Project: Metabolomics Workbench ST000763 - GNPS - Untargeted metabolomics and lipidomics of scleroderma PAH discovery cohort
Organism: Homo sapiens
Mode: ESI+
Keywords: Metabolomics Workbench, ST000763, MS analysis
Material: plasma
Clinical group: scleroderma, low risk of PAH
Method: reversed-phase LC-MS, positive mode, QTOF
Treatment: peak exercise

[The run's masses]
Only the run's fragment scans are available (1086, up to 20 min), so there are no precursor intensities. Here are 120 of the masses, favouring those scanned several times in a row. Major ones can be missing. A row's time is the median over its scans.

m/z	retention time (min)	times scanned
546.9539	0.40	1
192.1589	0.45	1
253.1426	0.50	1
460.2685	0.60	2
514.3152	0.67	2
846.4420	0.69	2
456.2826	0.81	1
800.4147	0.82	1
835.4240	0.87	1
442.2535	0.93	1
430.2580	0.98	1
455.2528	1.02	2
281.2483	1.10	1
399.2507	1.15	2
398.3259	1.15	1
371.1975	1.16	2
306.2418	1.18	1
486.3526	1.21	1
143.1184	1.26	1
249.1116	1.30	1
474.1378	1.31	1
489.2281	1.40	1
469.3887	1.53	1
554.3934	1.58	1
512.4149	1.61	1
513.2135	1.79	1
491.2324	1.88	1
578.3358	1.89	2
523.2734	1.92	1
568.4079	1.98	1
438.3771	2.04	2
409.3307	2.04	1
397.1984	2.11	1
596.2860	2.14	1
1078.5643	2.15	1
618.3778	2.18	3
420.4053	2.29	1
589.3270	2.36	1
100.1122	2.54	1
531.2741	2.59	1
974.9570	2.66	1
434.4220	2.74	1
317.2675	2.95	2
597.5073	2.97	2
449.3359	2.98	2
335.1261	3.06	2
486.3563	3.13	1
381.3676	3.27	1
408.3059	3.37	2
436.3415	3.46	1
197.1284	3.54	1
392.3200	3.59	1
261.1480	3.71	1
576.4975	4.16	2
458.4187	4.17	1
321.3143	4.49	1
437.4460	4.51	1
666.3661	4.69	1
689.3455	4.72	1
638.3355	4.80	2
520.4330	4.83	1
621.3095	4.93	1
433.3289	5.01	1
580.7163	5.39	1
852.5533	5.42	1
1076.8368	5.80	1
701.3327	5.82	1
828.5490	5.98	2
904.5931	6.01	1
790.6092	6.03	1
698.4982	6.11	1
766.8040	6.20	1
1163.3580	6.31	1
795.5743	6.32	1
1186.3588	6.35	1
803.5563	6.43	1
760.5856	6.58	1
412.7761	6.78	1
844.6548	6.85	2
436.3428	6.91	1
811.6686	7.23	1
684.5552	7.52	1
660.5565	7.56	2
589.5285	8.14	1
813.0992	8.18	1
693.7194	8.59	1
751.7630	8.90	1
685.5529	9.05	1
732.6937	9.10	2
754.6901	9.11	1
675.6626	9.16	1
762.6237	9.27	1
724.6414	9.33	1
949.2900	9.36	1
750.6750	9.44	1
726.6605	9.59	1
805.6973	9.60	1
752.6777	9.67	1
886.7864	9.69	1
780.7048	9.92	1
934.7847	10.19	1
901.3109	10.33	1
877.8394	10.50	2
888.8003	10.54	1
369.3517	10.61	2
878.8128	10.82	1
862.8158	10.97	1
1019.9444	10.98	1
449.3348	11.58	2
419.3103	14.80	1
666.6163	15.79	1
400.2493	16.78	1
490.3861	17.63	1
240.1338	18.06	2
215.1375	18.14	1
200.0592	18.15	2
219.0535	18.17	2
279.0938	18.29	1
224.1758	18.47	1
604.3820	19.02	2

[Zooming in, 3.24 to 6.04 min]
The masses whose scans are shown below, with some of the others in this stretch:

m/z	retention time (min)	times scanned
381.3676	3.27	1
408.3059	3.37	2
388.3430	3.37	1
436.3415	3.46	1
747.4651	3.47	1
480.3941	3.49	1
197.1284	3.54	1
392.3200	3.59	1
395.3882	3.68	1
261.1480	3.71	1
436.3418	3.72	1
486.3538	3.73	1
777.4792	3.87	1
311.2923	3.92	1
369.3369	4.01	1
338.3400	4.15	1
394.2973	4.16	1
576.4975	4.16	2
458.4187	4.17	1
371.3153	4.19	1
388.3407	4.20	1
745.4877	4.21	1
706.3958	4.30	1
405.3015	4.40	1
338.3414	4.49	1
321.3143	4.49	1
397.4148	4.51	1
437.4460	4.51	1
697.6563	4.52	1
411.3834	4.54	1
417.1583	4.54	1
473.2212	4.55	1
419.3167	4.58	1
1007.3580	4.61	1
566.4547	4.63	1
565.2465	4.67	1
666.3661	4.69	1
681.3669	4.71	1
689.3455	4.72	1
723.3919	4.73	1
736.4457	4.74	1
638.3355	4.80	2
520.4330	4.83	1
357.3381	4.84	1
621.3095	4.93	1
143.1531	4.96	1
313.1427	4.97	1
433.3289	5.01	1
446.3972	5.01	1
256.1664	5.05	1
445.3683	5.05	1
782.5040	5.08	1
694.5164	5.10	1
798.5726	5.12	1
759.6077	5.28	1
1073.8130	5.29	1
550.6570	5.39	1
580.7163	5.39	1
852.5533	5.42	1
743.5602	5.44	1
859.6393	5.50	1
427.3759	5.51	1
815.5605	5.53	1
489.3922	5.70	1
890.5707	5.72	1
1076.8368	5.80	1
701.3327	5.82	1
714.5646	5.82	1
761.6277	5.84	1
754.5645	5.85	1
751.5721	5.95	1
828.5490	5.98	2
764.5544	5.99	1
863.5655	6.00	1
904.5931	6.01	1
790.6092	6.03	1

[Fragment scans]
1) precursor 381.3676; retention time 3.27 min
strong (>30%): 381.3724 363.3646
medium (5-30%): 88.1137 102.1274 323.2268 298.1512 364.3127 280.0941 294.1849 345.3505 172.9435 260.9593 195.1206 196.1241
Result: Small ions: 102.1274 C6H16N+.

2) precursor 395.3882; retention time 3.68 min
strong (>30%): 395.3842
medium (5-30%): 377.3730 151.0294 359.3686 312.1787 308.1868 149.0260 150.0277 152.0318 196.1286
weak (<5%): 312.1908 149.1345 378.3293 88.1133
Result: Mass differences fit 2 H2O to 359.3686.

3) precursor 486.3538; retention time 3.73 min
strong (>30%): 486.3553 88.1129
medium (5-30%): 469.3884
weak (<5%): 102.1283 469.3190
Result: Ion formula probably C28H49NNaO4+. Another ion of the same compound would help confirm this. Confidence 0.78.
Fragment ions:
- 88.1129 = C5H14N+
- 102.1283 = C6H16N+
- 486.3553 = C28H49NNaO4+ precursor

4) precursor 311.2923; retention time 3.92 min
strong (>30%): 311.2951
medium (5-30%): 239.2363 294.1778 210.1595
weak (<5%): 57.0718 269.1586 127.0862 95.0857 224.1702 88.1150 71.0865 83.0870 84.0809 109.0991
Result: Small ions: 95.0857 C7H11+, 84.0809 C5H10N+, 71.0865 C5H11+.

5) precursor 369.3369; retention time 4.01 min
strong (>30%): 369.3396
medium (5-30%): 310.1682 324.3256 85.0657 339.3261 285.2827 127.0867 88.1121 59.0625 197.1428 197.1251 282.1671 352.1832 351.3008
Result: Mass differences fit CH2O to 339.3261. Small ions: 88.1121 C5H14N+, 85.0657 C5H9O+.

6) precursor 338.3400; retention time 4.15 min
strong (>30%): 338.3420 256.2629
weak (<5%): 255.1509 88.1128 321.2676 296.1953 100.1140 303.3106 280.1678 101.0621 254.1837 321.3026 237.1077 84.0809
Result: Ion formula probably C22H44NO+. This scan alone may not settle the call. Confidence 0.78.
Structure candidates for C22H43NO [M+H]+, most likely first:
- N-cyclohexylhexadecanamide, CCCCCCCCCCCCCCCC(=O)NC1CCCCC1 (15%)
- other (85%)
Fragment ions:
- 88.1128 = C5H14N+
- 256.2629 = C16H34NO+
- 338.3420 = C22H44NO+ precursor

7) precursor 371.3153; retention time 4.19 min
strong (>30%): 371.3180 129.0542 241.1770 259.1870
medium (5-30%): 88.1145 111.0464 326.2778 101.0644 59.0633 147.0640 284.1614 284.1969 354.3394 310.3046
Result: The ion is C22H43O4+. This scan alone may not settle the call.

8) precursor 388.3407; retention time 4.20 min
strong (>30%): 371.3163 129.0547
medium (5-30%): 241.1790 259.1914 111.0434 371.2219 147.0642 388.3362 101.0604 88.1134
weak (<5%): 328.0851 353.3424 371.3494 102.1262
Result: [M+NH4]+ of C22H42O4, probably Di(2-ethylhexyl) adipate, CCCCC(CC)COC(=O)CCCCC(=O)OCC(CC)CCCC. Confidence 0.84. Class: Fatty Acyls.
Structure candidates for C22H42O4 [M+NH4]+, most likely first:
- Di(2-ethylhexyl) adipate, CCCCC(CC)COC(=O)CCCCC(=O)OCC(CC)CCCC (84%)
- Dioctyl adipate, CCCCCCCCOC(=O)CCCCC(=O)OCCCCCCCC (7%)
- other (9%)
Fragment ions:
- 101.0604 = C5H9O2+
- 111.0434 = C6H7O2+
- 129.0547 = C6H9O3+
- 259.1914 = C14H27O4+
- 371.3163 = C22H43O4+

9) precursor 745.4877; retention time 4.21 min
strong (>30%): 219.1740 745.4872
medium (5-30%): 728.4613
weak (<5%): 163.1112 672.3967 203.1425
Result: Tentatively CC(C)(C)c1cc(Cn2c(=O)n(Cc3cc(C(C)(C)C)c(O)c(C(C)(C)C)c3)c(=O)n(Cc3cc(C(C)(C)C)c(O)c(C(C)(C)C)c3)c2=O)ccc1O (C44H61N3O6, [M+NH4]+). Confidence 0.67. Class: Benzene and substituted derivatives.
Structure candidates for C44H61N3O6 [M+NH4]+, most likely first:
- CC(C)(C)c1cc(Cn2c(=O)n(Cc3cc(C(C)(C)C)c(O)c(C(C)(C)C)c3)c(=O)n(Cc3cc(C(C)(C)C)c(O)c(C(C)(C)C)c3)c2=O)ccc1O (67%)
- other (33%)
Fragment ions:
- 163.1112 = C11H15O+
- 219.1740 = C15H23O+
- 728.4613 = C44H62N3O6+
- 745.4872 = C44H65N4O6+ precursor

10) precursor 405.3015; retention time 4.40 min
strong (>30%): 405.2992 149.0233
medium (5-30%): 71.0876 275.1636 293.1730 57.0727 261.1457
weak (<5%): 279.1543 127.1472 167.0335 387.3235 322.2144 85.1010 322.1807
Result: C25H41O4+; most likely C25H40O4 as [M+H]+. No structure assigned. Confidence 0.87. Class: Benzene and substituted derivatives. This scan alone may not settle the call.
Structure candidates for C25H40O4 [M+H]+, most likely first:
- CC(C)CCCCCCOC(=O)c1ccccc1C(=O)OCCCCCC(C)C (11%)
- 2-O-nonyl 1-O-octyl benzene-1,2-dicarboxylate, CCCCCCCCCOC(=O)c1ccccc1C(=O)OCCCCCCCC (4%)
- 2-O-nonan-2-yl 1-O-octyl benzene-1,2-dicarboxylate, CCCCCCCCOC(=O)c1ccccc1C(=O)OC(C)CCCCCCC (3%)
- 2-O-(6-methylheptyl) 1-O-nonyl benzene-1,2-dicarboxylate, CCCCCCCCCOC(=O)c1ccccc1C(=O)OCCCCCC(C)C (3%)
- other (79%)
Fragment ions:
- 85.1010 = C6H13+
- 149.0233 = C8H5O3+
- 167.0335 = C8H7O4+
- 275.1636 = C17H23O3+
- 405.2992 = C25H41O4+ precursor

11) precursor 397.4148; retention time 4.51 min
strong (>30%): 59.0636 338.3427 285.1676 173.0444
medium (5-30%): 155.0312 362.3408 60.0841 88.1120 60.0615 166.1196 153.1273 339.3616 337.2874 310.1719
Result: C25H53N2O+; most likely C25H53N2O as [M]+. No structure assigned.

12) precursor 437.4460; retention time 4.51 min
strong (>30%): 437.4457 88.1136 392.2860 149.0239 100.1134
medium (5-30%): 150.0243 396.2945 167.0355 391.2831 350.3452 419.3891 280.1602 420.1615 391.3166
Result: Ion formula probably C28H57N2O+. This scan alone may not settle the call.

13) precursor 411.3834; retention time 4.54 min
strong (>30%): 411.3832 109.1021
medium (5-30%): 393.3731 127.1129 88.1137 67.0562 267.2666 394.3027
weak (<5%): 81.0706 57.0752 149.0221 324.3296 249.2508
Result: Ion formula probably C26H51O3+. This scan alone may not settle the call. Confidence 0.73.
Fragment ions:
- 109.1021 = C8H13+
- 127.1129 = C8H15O+
- 393.3731 = C26H49O2+
- 411.3832 = C26H51O3+ precursor

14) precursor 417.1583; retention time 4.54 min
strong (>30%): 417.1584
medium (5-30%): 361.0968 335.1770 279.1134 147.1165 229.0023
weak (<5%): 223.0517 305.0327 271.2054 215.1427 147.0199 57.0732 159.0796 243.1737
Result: Tentatively CC(C)(C)c1ccc(OP2OCC3(COP(O)OC3)CO2)c(C(C)(C)C)c1 (C19H30O6P2, [M+H]+). Confidence 0.60. Class: Benzene and substituted derivatives.
Structure candidates for C19H30O6P2 [M+H]+, most likely first:
- CC(C)(C)c1ccc(OP2OCC3(COP(O)OC3)CO2)c(C(C)(C)C)c1 (60%)
- other (40%)
Fragment ions:
- 147.0199 = C5H8O3P+
- 147.1165 = C11H15+
- 159.0796 = C11H11O+
- 215.1427 = C15H19O+
- 223.0517 = C11H12O3P+
- 229.0023 = C5H11O6P2+
- 243.1737 = C17H23O+
- 305.0327 = C11H15O6P2+
- 335.1770 = C19H28O3P+
- 361.0968 = C15H23O6P2+
- 417.1584 = C19H31O6P2+ precursor

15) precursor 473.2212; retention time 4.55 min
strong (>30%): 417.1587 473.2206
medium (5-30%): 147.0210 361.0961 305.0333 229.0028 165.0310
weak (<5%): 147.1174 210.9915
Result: Mass differences fit C4H8 to 417.1587. Tentative formulas, best first: C23H39O6P2+, score 0.29.

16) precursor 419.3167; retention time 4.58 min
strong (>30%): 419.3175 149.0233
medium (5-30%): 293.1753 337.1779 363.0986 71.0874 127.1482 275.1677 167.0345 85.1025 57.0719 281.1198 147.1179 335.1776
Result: C26H43O4+; most likely C26H42O4 as [M+H]+. No structure assigned. Confidence 0.80. Class: Benzene and substituted derivatives.
Structure candidates for C26H42O4 [M+H]+, most likely first:
- bis(4,5-dimethylheptyl) benzene-1,2-dicarboxylate, CCC(C)C(C)CCCOC(=O)c1ccccc1C(=O)OCCCC(C)C(C)CC (4%)
- Diisononyl phthalate, CC(C)CCCCCCOC(=O)c1ccccc1C(=O)OCCCCCCC(C)C (3%)
- bis(3,4,5-trimethylhexyl) benzene-1,2-dicarboxylate, CC(C)C(C)C(C)CCOC(=O)c1ccccc1C(=O)OCCC(C)C(C)C(C)C (3%)
- other (90%)
Fragment ions:
- 127.1482 = C9H19+
- 147.1179 = C11H15+
- 149.0233 = C8H5O3+
- 167.0345 = C8H7O4+
- 293.1753 = C17H25O4+
- 419.3175 = C26H43O4+ precursor

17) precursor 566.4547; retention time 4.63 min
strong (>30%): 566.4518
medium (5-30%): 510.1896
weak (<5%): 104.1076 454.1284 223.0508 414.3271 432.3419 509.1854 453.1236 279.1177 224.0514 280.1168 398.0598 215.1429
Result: Ion formula probably C30H65NO6P+.

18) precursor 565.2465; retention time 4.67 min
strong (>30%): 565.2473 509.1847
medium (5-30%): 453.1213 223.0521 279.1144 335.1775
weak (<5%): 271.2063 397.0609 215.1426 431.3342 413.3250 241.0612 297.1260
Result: Ion formula probably C29H43O7P2+. Confidence 0.58.
Fragment ions:
- 223.0521 = C11H12O3P+
- 271.2063 = C19H27O+
- 279.1144 = C15H20O3P+
- 335.1775 = C19H28O3P+
- 397.0609 = C17H19O7P2+
- 453.1213 = C21H27O7P2+
- 509.1847 = C25H35O7P2+
- 565.2473 = C29H43O7P2+ precursor

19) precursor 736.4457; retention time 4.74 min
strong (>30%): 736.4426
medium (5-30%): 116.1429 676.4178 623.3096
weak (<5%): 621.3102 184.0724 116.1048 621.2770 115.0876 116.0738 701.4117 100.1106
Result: Small ions: 116.1429 C7H18N+, 115.0876 C5H11N2O+.

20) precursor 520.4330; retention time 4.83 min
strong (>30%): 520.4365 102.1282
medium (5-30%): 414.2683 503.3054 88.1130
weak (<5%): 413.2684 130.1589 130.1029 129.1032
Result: Small ions: 102.1282 C6H16N+, 88.1130 C5H14N+. Tentative formulas, best first: C32H58NO4+, score 0.13.

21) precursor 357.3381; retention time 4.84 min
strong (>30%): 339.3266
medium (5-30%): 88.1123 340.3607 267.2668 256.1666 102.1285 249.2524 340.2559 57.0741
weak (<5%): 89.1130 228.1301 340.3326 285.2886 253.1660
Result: C22H45O3+; most likely C22H44O3 as [M+H]+. No structure assigned. Confidence 0.96. Class: Fatty Acyls.
Structure candidates for C22H44O3 [M+H]+, most likely first:
- 3-hydroxybutyl octadecanoate, CCCCCCCCCCCCCCCCCC(=O)OCCC(C)O (18%)
- 2-hydroxybutyl octadecanoate, CCCCCCCCCCCCCCCCCC(=O)OCC(O)CC (4%)
- other (78%)
Fragment ions:
- 267.2668 = C18H35O+
- 339.3266 = C22H43O2+

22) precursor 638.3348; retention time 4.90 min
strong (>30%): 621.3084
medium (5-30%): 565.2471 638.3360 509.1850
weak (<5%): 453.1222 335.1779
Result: Ion formula probably C33H54NO7P2+. Confidence 0.59.
Structure candidates for C33H50O7P2 [M+NH4]+, most likely first:
- CC(C)(C)c1ccc(OP2OCC3(CO2)COP(=O)(Oc2ccc(C(C)(C)C)cc2C(C)(C)C)OC3)c(C(C)(C)C)c1 (39%)
- other (61%)
Fragment ions:
- 509.1850 = C25H35O7P2+
- 565.2471 = C29H43O7P2+
- 621.3084 = C33H51O7P2+
- 638.3360 = C33H54NO7P2+ precursor

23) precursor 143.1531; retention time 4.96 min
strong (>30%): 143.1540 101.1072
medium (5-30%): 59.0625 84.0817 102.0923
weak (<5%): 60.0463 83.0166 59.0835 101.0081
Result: C8H19N2+; most likely C8H18N2 as [M+H]+. No structure assigned. Confidence 0.87. Class: Organonitrogen compounds.
Structure candidates for C8H18N2 [M+H]+, most likely first:
- N,N'-di(propan-2-yl)ethene-1,2-diamine, CC(C)NC=CNC(C)C (6%)
- N,N'-di(propan-2-yl)ethanimidamide, CC(=NC(C)C)NC(C)C (6%)
- other (88%)
Fragment ions:
- 84.0817 = C5H10N+
- 101.1072 = C5H13N2+
- 143.1540 = C8H19N2+ precursor

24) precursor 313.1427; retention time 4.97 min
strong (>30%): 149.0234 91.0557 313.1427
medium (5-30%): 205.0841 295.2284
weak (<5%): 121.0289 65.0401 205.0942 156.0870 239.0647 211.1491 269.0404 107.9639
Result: [M+H]+ of C19H20O4; probably Benzyl butyl phthalate, CCCCOC(=O)c1ccccc1C(=O)OCc1ccccc1 or a near isomer. Confidence 0.80. Class: Benzene and substituted derivatives. This scan alone may not settle the call.
Fragment ions:
- 121.0289 = C7H5O2+
- 149.0234 = C8H5O3+
- 313.1427 = C19H21O4+ precursor

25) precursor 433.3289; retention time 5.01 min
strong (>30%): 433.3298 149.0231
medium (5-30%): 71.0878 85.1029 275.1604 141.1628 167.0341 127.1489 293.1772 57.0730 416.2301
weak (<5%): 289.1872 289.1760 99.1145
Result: The ion is C27H45O4+. This scan alone may not settle the call.

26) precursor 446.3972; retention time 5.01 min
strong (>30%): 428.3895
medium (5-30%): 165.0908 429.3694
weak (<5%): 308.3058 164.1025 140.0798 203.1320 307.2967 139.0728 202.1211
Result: Mass differences fit H2O to 428.3895. Tentative formulas, best first: C29H52NO2+, score 0.93. The first would be C29H51NO2 as [M+H]+. Under C29H52NO2+: fragments: 428.3895 C29H50NO+, 165.0908 C10H13O2+.

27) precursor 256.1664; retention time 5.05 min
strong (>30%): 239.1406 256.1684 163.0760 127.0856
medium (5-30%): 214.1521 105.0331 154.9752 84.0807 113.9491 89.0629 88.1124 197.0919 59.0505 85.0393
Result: Mass differences fit NH3 to 239.1406. Small ions: 88.1124 C5H14N+, 85.0393 C3H5N2O+, 84.0807 C5H10N+.

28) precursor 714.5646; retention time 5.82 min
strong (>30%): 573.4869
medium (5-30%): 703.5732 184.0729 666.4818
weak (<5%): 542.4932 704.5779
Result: Tentative formulas, best first: C44H76NO6+, score 0.19.

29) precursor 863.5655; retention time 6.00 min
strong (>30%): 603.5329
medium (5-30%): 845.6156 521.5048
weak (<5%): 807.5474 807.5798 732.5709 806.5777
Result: A weak lead: PI 36:2, C45H83O13P, [M+H]+. Another ion of the same compound would help confirm this. Confidence 0.66.
Fragment ions:
- 603.5329 = C39H71O4+

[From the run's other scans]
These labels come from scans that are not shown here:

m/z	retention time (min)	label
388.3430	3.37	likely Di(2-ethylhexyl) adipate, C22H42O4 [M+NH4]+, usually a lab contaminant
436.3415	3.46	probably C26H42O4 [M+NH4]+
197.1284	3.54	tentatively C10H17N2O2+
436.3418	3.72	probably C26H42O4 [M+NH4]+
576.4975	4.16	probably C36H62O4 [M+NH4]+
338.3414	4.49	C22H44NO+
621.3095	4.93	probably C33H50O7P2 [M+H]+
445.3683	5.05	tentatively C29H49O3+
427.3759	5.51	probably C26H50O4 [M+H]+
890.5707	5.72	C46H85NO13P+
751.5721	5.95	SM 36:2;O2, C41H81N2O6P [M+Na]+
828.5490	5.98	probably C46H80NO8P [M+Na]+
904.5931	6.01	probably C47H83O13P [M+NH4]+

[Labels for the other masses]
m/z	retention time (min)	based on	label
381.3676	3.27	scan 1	unassigned
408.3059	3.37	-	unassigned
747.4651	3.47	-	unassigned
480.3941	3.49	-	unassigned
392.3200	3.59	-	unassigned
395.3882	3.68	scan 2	unassigned
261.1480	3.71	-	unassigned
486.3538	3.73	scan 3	tentatively C28H49NNaO4+
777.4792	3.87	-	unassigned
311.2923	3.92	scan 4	unassigned
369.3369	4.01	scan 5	unassigned
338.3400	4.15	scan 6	tentatively C22H44NO+
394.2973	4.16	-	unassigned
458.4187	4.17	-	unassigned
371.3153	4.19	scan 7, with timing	probably [M+H]+ of the molecule that gives 388.3407 (likely Di(2-ethylhexyl) adipate), usually a lab contaminant
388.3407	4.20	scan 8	likely Di(2-ethylhexyl) adipate, C22H42O4 [M+NH4]+, usually a lab contaminant
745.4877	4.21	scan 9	tentatively CC(C)(C)c1cc(Cn2c(=O)n(Cc3cc(C(C)(C)C)c(O)c(C(C)(C)C)c3)c(=O)n(Cc3cc(C(C)(C)C)c(O)c(C(C)(C)C)c3)c2=O)ccc1O, C44H61N3O6 [M+NH4]+, usually a lab contaminant
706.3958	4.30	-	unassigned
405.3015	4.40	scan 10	probably C25H40O4 [M+H]+
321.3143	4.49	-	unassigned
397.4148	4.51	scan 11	probably C25H53N2O [M]+
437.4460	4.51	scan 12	tentatively C28H57N2O+
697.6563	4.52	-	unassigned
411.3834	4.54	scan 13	tentatively C26H51O3+
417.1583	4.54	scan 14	tentatively CC(C)(C)c1ccc(OP2OCC3(COP(O)OC3)CO2)c(C(C)(C)C)c1, C19H30O6P2 [M+H]+, usually a lab contaminant
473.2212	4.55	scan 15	unassigned
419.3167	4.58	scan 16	probably C26H42O4 [M+H]+
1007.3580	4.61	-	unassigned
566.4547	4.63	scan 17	tentatively C30H65NO6P+
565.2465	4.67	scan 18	tentatively C29H43O7P2+
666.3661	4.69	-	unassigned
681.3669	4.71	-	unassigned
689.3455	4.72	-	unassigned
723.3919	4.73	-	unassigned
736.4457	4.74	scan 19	unassigned
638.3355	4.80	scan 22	tentatively C33H54NO7P2+
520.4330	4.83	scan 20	unassigned
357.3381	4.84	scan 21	probably C22H44O3 [M+H]+
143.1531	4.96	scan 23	probably C8H18N2 [M+H]+
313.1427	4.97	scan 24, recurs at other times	likely Benzyl butyl phthalate or an isomer, C19H20O4 [M+H]+, usually a lab contaminant (perhaps background, or a peak's tail)
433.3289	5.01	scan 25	probably C27H45O4+
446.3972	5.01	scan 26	unassigned
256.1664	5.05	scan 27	unassigned
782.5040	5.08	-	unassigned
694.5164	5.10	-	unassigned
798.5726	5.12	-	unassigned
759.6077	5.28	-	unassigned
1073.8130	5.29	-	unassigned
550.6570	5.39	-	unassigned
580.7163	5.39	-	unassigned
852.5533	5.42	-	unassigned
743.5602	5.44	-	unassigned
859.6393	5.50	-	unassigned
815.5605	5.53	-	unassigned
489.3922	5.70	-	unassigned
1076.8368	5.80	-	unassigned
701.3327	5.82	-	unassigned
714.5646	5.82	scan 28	unassigned
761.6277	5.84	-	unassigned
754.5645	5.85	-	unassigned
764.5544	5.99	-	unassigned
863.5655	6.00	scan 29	tentatively PI 36:2, C45H83O13P [M+H]+
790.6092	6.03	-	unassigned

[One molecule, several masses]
- At 4.20 min, 2 masses probably come from one molecule, likely Di(2-ethylhexyl) adipate (C22H42O4), usually a lab contaminant: 388.3407 [M+NH4]+ and 371.3153 [M+H]+.